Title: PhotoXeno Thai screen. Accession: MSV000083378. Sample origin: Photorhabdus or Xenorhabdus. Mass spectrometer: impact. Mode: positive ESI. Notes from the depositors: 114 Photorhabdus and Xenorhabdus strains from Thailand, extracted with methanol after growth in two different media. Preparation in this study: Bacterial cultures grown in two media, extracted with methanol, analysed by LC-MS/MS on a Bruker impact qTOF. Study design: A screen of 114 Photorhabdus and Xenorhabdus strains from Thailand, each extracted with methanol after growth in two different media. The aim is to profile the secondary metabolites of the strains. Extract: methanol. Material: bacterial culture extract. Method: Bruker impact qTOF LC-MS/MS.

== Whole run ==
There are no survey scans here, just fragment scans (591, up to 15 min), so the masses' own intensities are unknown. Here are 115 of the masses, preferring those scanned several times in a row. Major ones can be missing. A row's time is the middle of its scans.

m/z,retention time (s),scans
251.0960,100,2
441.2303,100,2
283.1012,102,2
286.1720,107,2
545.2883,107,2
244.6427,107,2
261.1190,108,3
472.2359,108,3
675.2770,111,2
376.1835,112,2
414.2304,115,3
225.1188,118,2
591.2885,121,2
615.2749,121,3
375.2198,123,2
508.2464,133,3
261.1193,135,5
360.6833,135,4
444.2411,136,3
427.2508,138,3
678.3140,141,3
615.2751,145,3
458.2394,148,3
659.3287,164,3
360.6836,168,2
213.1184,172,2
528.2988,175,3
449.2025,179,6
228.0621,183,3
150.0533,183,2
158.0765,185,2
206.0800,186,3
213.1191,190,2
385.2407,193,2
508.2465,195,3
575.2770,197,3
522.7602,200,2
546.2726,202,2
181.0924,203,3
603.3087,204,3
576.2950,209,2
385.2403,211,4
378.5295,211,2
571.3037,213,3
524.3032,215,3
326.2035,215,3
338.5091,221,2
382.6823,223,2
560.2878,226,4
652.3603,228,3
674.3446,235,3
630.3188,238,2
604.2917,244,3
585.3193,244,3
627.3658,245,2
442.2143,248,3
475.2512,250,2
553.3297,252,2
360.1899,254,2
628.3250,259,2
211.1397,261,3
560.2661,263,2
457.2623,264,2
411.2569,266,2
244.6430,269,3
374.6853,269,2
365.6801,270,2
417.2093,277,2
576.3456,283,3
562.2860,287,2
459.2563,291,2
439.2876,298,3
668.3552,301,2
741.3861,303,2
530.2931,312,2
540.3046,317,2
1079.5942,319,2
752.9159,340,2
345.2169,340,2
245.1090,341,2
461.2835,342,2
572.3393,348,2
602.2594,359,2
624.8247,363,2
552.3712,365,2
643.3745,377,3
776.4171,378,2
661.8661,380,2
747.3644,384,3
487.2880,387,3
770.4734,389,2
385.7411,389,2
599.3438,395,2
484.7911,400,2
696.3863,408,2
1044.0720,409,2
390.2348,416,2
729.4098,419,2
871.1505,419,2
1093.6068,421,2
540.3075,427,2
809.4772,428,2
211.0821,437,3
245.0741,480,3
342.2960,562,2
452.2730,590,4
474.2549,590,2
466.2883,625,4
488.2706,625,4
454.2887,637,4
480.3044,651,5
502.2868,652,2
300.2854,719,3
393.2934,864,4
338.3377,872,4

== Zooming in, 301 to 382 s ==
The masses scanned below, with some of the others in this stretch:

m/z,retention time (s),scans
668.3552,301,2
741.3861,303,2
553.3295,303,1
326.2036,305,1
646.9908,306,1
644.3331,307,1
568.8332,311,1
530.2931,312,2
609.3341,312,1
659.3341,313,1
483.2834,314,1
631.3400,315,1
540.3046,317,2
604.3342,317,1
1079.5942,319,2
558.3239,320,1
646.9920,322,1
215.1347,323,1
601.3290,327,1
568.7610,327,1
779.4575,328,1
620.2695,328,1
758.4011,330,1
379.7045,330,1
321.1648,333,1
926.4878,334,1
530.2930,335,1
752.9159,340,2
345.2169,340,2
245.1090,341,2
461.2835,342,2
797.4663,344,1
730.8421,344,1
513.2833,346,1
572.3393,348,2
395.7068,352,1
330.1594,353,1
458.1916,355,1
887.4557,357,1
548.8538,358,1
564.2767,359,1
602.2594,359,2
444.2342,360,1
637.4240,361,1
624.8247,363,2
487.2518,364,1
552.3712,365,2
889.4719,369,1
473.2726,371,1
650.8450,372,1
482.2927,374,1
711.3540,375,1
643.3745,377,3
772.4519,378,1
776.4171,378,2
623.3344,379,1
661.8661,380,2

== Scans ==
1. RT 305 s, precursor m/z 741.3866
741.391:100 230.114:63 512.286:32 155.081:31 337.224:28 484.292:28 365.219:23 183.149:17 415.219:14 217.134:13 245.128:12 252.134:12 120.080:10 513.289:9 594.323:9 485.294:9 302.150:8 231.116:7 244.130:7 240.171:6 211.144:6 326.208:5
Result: [M+H]+ of C36H52N8O9; a weak lead is CCC(C)C(NC(=O)C1CCCN1C(=O)CNC(=O)C1CCCN1C(=O)C(N)Cc1ccccc1)C(=O)N1CCCC1C(=O)NC(CC(N)=O)C(=O)O or something close to it.
Ranked candidates for C36H52N8O9 [M+H]+:
- CCC(C)C(NC(=O)C1CCCN1C(=O)CNC(=O)C1CCCN1C(=O)C(N)Cc1ccccc1)C(=O)N1CCCC1C(=O)NC(CC(N)=O)C(=O)O (0.35)
- CC(C)CC(NC(=O)C1CCCN1C(=O)CNC(=O)C1CCCN1C(=O)C(N)Cc1ccccc1)C(=O)N1CCCC1C(=O)NC(CC(N)=O)C(=O)O (in silico) (0.04)
- something else (0.61)
Peak assignments:
- 155.081 C7H11N2O2+
- 211.144 C11H19N2O2+
- 217.134 C13H17N2O+
- 741.391 C36H53N8O9+ (precursor)

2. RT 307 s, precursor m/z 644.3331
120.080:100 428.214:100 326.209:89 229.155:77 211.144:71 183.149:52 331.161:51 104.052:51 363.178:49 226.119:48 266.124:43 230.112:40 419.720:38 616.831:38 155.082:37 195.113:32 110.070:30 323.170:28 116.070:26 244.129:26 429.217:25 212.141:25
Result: Low-mass fragments fit 116.070 C5H10NO2+.

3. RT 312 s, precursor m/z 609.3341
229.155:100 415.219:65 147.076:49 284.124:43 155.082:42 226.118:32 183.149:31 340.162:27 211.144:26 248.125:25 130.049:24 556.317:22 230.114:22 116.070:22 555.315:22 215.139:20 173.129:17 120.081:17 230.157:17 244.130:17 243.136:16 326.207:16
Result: Low-mass fragments fit 116.070 C5H10NO2+.

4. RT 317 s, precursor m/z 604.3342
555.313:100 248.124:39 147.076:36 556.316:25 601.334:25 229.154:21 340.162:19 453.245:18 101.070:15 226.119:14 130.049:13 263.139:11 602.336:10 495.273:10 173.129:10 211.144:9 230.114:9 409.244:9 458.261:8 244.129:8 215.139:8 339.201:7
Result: Low-mass fragments fit 101.070 C4H9N2O+.

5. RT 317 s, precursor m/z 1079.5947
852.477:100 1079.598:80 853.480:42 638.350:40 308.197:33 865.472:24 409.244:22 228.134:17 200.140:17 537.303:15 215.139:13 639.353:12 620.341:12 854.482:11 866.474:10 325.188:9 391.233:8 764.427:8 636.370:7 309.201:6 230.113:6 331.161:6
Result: [M+H]+ of C49H82N12O15; a weak lead is CCC(C)C(NC(=O)C(N)CC(N)=O)C(=O)N1CCCC1C(=O)N1CCCC1C(=O)NC(CC(C)C)C(=O)NC(C(=O)NC(CCC(N)=O)C(=O)NC(C(=O)N1CCCC1C(=O)NC(C(=O)O)C(C)C)C(C)O)C(C)O or something close to it.
Ranked candidates for C49H82N12O15 [M+H]+:
- CCC(C)C(NC(=O)C(N)CC(N)=O)C(=O)N1CCCC1C(=O)N1CCCC1C(=O)NC(CC(C)C)C(=O)NC(C(=O)NC(CCC(N)=O)C(=O)NC(C(=O)N1CCCC1C(=O)NC(C(=O)O)C(C)C)C(C)O)C(C)O (0.23)
- something else (0.77)
Peak assignments:
- 228.134 C10H18N3O3+
- 1079.598 C49H83N12O15+ (precursor)

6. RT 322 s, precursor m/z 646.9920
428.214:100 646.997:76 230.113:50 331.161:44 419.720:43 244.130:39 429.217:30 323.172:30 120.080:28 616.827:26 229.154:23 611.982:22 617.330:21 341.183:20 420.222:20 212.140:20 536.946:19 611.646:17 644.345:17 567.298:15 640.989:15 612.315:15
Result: No annotation.

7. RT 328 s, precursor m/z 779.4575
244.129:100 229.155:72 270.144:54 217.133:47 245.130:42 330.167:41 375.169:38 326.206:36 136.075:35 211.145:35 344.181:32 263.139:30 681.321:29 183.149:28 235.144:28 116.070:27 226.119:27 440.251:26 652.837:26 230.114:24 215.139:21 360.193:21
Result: Low-mass fragments fit 116.070 C5H10NO2+.

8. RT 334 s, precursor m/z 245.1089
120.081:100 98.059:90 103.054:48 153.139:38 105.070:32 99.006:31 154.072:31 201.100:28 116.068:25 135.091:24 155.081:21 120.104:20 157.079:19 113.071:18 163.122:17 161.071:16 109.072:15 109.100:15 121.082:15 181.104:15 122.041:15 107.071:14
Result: Tentative formulas, best first: C10H17N2O5+ 0.10. Mass differences fit C5H7NO3 to 116.068. Low-mass fragments fit 153.139 C9H17N2+, 116.068 C5H10NO2+, 113.071 C5H9N2O+.

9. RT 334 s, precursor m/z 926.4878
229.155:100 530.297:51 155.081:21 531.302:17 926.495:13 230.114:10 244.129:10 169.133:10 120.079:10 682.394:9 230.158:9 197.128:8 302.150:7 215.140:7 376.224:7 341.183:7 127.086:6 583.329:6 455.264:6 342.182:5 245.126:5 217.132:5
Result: Ion C45H68N9O12+, likely [M+H]+ of C45H67N9O12; structure open.
Peak assignments:
- 127.086 C6H11N2O+
- 155.081 C7H11N2O2+
- 169.133 C9H17N2O+
- 197.128 C10H17N2O2+
- 217.132 C13H17N2O+
- 926.495 C45H68N9O12+ (precursor)

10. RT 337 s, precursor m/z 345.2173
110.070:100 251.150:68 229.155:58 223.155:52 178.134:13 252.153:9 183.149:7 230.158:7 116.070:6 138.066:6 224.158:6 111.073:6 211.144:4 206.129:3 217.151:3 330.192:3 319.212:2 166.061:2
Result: Reads as magnesium adduct ion (MgC13H34N2O5Na+).

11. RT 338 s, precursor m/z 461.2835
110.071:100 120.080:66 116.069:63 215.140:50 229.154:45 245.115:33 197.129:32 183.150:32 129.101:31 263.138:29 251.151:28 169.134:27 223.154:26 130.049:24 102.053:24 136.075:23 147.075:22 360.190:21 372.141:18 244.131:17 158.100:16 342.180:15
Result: Tentative formulas, best first: C22H41N2O8+ 0.11. Low-mass fragments fit 116.069 C5H10NO2+, 102.053 C4H8NO2+.

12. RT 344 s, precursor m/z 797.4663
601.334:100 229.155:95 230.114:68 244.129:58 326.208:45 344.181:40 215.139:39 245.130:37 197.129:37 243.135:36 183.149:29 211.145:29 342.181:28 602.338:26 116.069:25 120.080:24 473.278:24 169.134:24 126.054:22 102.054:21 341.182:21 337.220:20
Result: Low-mass fragments fit 169.134 C9H17N2O+, 116.069 C5H10NO2+, 102.054 C4H8NO2+.

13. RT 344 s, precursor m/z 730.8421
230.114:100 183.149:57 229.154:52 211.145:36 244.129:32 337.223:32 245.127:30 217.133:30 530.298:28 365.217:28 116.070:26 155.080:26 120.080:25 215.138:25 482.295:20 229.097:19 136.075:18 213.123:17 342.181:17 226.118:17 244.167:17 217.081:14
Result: Low-mass fragments fit 116.070 C5H10NO2+.

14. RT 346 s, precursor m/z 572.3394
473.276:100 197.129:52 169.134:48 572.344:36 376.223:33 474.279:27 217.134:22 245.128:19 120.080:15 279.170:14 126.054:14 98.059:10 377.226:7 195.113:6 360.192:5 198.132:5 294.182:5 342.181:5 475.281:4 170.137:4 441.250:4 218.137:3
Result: [M+H]+ of C30H45N5O6; a weak lead is CC(C)CC(NC(=O)C(Cc1ccccc1)NC(=O)C1CCCN1C(=O)C1CCCN1C(=O)C(N)C(C)C)C(=O)O or something close to it.
Peak assignments:
- 98.059 C5H8NO+
- 126.054 C6H8NO2+
- 169.134 C9H17N2O+
- 195.113 C10H15N2O2+
- 197.129 C10H17N2O2+
- 217.134 C13H17N2O+
- 342.181 C19H24N3O3+
- 360.192 C19H26N3O4+
- 473.276 C25H37N4O5+ (loss of C5H9NO)
- 572.344 C30H46N5O6+ (precursor)

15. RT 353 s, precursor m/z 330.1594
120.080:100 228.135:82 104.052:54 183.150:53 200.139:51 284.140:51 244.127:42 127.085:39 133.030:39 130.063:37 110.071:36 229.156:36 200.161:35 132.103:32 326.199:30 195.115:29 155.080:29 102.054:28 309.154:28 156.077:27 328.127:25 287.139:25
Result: Tentative formulas, best first: C18H21FN3O2+ 0.48. Low-mass fragments fit 132.103 C6H14NO2+, 102.054 C4H8NO2+.

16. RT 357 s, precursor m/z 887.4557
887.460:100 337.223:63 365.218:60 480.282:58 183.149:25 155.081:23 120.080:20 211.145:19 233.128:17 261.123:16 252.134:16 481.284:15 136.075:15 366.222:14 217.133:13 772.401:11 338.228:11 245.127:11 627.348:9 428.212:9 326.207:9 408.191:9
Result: Ion C46H63N8O10+, likely [M+H]+ of C46H62N8O10; structure open. Likely class: Carboxylic acids and derivatives.
Peak assignments:
- 136.075 C8H10NO+
- 155.081 C7H11N2O2+
- 217.133 C13H17N2O+
- 233.128 C13H17N2O2+
- 887.460 C46H63N8O10+ (precursor)

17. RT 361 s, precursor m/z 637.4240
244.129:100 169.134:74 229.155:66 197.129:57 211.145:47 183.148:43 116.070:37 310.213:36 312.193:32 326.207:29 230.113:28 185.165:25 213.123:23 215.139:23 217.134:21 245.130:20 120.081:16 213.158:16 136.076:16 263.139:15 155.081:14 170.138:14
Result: Ion C32H57N6O7+, likely [M+H]+ of C32H56N6O7; structure open.
Peak assignments:
- 116.070 C5H10NO2+
- 136.076 C8H10NO+
- 155.081 C7H11N2O2+
- 169.134 C9H17N2O+
- 185.165 C10H21N2O+
- 213.123 C10H17N2O3+
- 213.158 C11H21N2O2+
- 215.139 C10H19N2O3+
- 217.134 C13H17N2O+
- 230.113 C9H16N3O4+

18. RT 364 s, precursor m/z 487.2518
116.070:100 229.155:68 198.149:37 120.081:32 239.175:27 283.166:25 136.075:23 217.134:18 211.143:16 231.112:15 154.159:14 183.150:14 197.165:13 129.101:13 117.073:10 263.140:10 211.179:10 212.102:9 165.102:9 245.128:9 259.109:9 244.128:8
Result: Low-mass fragments fit 154.159 C10H20N+, 116.070 C5H10NO2+.

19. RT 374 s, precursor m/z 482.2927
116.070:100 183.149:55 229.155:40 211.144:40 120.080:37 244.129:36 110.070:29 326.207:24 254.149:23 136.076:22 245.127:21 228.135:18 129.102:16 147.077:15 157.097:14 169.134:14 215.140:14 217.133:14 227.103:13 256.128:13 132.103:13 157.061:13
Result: Low-mass fragments fit 116.070 C5H10NO2+.

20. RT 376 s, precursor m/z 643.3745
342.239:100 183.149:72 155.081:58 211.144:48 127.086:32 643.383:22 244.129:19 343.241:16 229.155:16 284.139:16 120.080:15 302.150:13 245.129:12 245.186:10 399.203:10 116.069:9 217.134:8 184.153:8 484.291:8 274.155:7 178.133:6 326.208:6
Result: Ion C33H51N6O7+, likely [M+H]+ of C33H50N6O7; structure open. Likely class: Polypeptides.
Ranked candidates for C33H50N6O7 [M+H]+:
- CCC(C)C(NC(=O)C(NC(=O)C1CCCN1C(=O)C(Cc1ccccc1)NC(=O)C1CCCN1C(=O)CN)C(C)CC)C(=O)O (0.09)
- CCC(C)C(NC(=O)C1CCCN1C(=O)C(Cc1ccccc1)NC(=O)C1CCCN1C(=O)CN)C(=O)NC(CC(C)C)C(=O)O (0.03)
- something else (0.88)
Peak assignments:
- 116.069 C5H10NO2+
- 127.086 C6H11N2O+
- 155.081 C7H11N2O2+
- 178.133 C10H16N3+
- 211.144 C11H19N2O2+
- 217.134 C13H17N2O+
- 399.203 C21H27N4O4+
- 643.383 C33H51N6O7+ (precursor)

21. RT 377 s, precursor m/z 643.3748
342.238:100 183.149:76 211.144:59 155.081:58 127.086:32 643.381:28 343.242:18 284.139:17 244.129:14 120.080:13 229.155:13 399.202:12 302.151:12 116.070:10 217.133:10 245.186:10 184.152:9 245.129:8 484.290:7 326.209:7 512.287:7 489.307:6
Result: Ion C33H51N6O7+, likely [M+H]+ of C33H50N6O7; structure open.
Ranked candidates for C33H50N6O7 [M+H]+:
- CCC(C)C(NC(=O)C(NC(=O)C1CCCN1C(=O)C(Cc1ccccc1)NC(=O)C1CCCN1C(=O)CN)C(C)CC)C(=O)O (0.09)
- CCC(C)C(NC(=O)C1CCCN1C(=O)C(Cc1ccccc1)NC(=O)C1CCCN1C(=O)CN)C(=O)NC(CC(C)C)C(=O)O (0.03)
- something else (0.88)
Peak assignments:
- 116.070 C5H10NO2+
- 127.086 C6H11N2O+
- 155.081 C7H11N2O2+
- 211.144 C11H19N2O2+
- 217.133 C13H17N2O+
- 399.202 C21H27N4O4+
- 643.381 C33H51N6O7+ (precursor)

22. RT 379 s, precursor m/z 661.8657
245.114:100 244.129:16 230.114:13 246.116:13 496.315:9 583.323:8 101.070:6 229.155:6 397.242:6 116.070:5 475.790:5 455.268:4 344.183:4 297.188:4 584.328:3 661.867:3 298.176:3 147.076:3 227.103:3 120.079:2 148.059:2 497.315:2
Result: Low-mass fragments fit 116.070 C5H10NO2+, 101.070 C4H9N2O+.

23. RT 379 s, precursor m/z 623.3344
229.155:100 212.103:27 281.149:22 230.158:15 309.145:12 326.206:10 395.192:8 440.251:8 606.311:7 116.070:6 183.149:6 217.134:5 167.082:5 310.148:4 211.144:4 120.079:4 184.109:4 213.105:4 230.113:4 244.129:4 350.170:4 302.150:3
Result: Ion C29H47N6O9+, likely [M+H]+ of C29H46N6O9; structure open.
Peak assignments:
- 116.070 C5H10NO2+
- 167.082 C8H11N2O2+
- 217.134 C13H17N2O+
- 395.192 C18H27N4O6+
- 606.311 C29H44N5O9+ (loss of NH3)

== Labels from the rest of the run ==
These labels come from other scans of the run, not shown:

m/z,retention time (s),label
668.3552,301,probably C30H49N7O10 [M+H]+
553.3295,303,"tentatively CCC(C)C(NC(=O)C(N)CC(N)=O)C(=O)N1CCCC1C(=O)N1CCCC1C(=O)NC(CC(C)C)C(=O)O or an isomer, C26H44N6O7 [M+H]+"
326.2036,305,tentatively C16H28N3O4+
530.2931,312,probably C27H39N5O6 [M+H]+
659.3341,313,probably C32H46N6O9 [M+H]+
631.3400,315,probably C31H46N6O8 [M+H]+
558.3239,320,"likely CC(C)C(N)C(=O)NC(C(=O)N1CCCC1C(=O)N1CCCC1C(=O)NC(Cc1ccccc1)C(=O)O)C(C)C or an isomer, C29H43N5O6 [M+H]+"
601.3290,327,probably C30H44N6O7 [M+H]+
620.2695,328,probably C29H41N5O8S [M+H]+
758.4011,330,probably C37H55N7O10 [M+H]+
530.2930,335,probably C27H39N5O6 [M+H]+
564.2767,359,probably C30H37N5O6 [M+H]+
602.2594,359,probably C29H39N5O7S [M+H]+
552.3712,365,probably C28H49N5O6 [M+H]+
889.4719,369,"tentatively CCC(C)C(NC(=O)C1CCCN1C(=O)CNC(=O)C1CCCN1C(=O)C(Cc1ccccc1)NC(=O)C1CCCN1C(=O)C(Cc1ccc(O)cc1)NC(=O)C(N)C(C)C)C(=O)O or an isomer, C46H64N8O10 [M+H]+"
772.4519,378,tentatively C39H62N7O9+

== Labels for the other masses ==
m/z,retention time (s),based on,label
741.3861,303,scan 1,"tentatively CCC(C)C(NC(=O)C1CCCN1C(=O)CNC(=O)C1CCCN1C(=O)C(N)Cc1ccccc1)C(=O)N1CCCC1C(=O)NC(CC(N)=O)C(=O)O or an isomer, C36H52N8O9 [M+H]+"
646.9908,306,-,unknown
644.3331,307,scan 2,unknown
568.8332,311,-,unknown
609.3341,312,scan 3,unknown
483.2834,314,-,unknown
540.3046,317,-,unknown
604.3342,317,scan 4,unknown
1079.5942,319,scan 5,"tentatively CCC(C)C(NC(=O)C(N)CC(N)=O)C(=O)N1CCCC1C(=O)N1CCCC1C(=O)NC(CC(C)C)C(=O)NC(C(=O)NC(CCC(N)=O)C(=O)NC(C(=O)N1CCCC1C(=O)NC(C(=O)O)C(C)C)C(C)O)C(C)O or an isomer, C49H82N12O15 [M+H]+"
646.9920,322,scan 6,unknown
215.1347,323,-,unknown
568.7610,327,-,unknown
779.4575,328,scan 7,unknown
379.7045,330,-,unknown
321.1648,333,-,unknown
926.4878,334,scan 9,probably C45H67N9O12 [M+H]+
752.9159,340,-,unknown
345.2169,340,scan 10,probably a magnesium adduct ion
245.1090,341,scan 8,unknown
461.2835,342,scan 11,unknown
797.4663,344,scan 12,unknown
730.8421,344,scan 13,unknown
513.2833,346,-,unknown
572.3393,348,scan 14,"tentatively CC(C)CC(NC(=O)C(Cc1ccccc1)NC(=O)C1CCCN1C(=O)C1CCCN1C(=O)C(N)C(C)C)C(=O)O or an isomer, C30H45N5O6 [M+H]+"
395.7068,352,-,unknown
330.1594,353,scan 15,unknown
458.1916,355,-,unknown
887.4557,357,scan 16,probably C46H62N8O10 [M+H]+
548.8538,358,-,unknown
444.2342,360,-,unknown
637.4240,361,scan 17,probably C32H56N6O7 [M+H]+
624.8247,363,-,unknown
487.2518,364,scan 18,unknown
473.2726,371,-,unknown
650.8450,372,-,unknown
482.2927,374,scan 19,unknown
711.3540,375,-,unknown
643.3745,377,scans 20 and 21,probably C33H50N6O7 [M+H]+
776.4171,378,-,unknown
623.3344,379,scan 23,probably C29H46N6O9 [M+H]+
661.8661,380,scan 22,unknown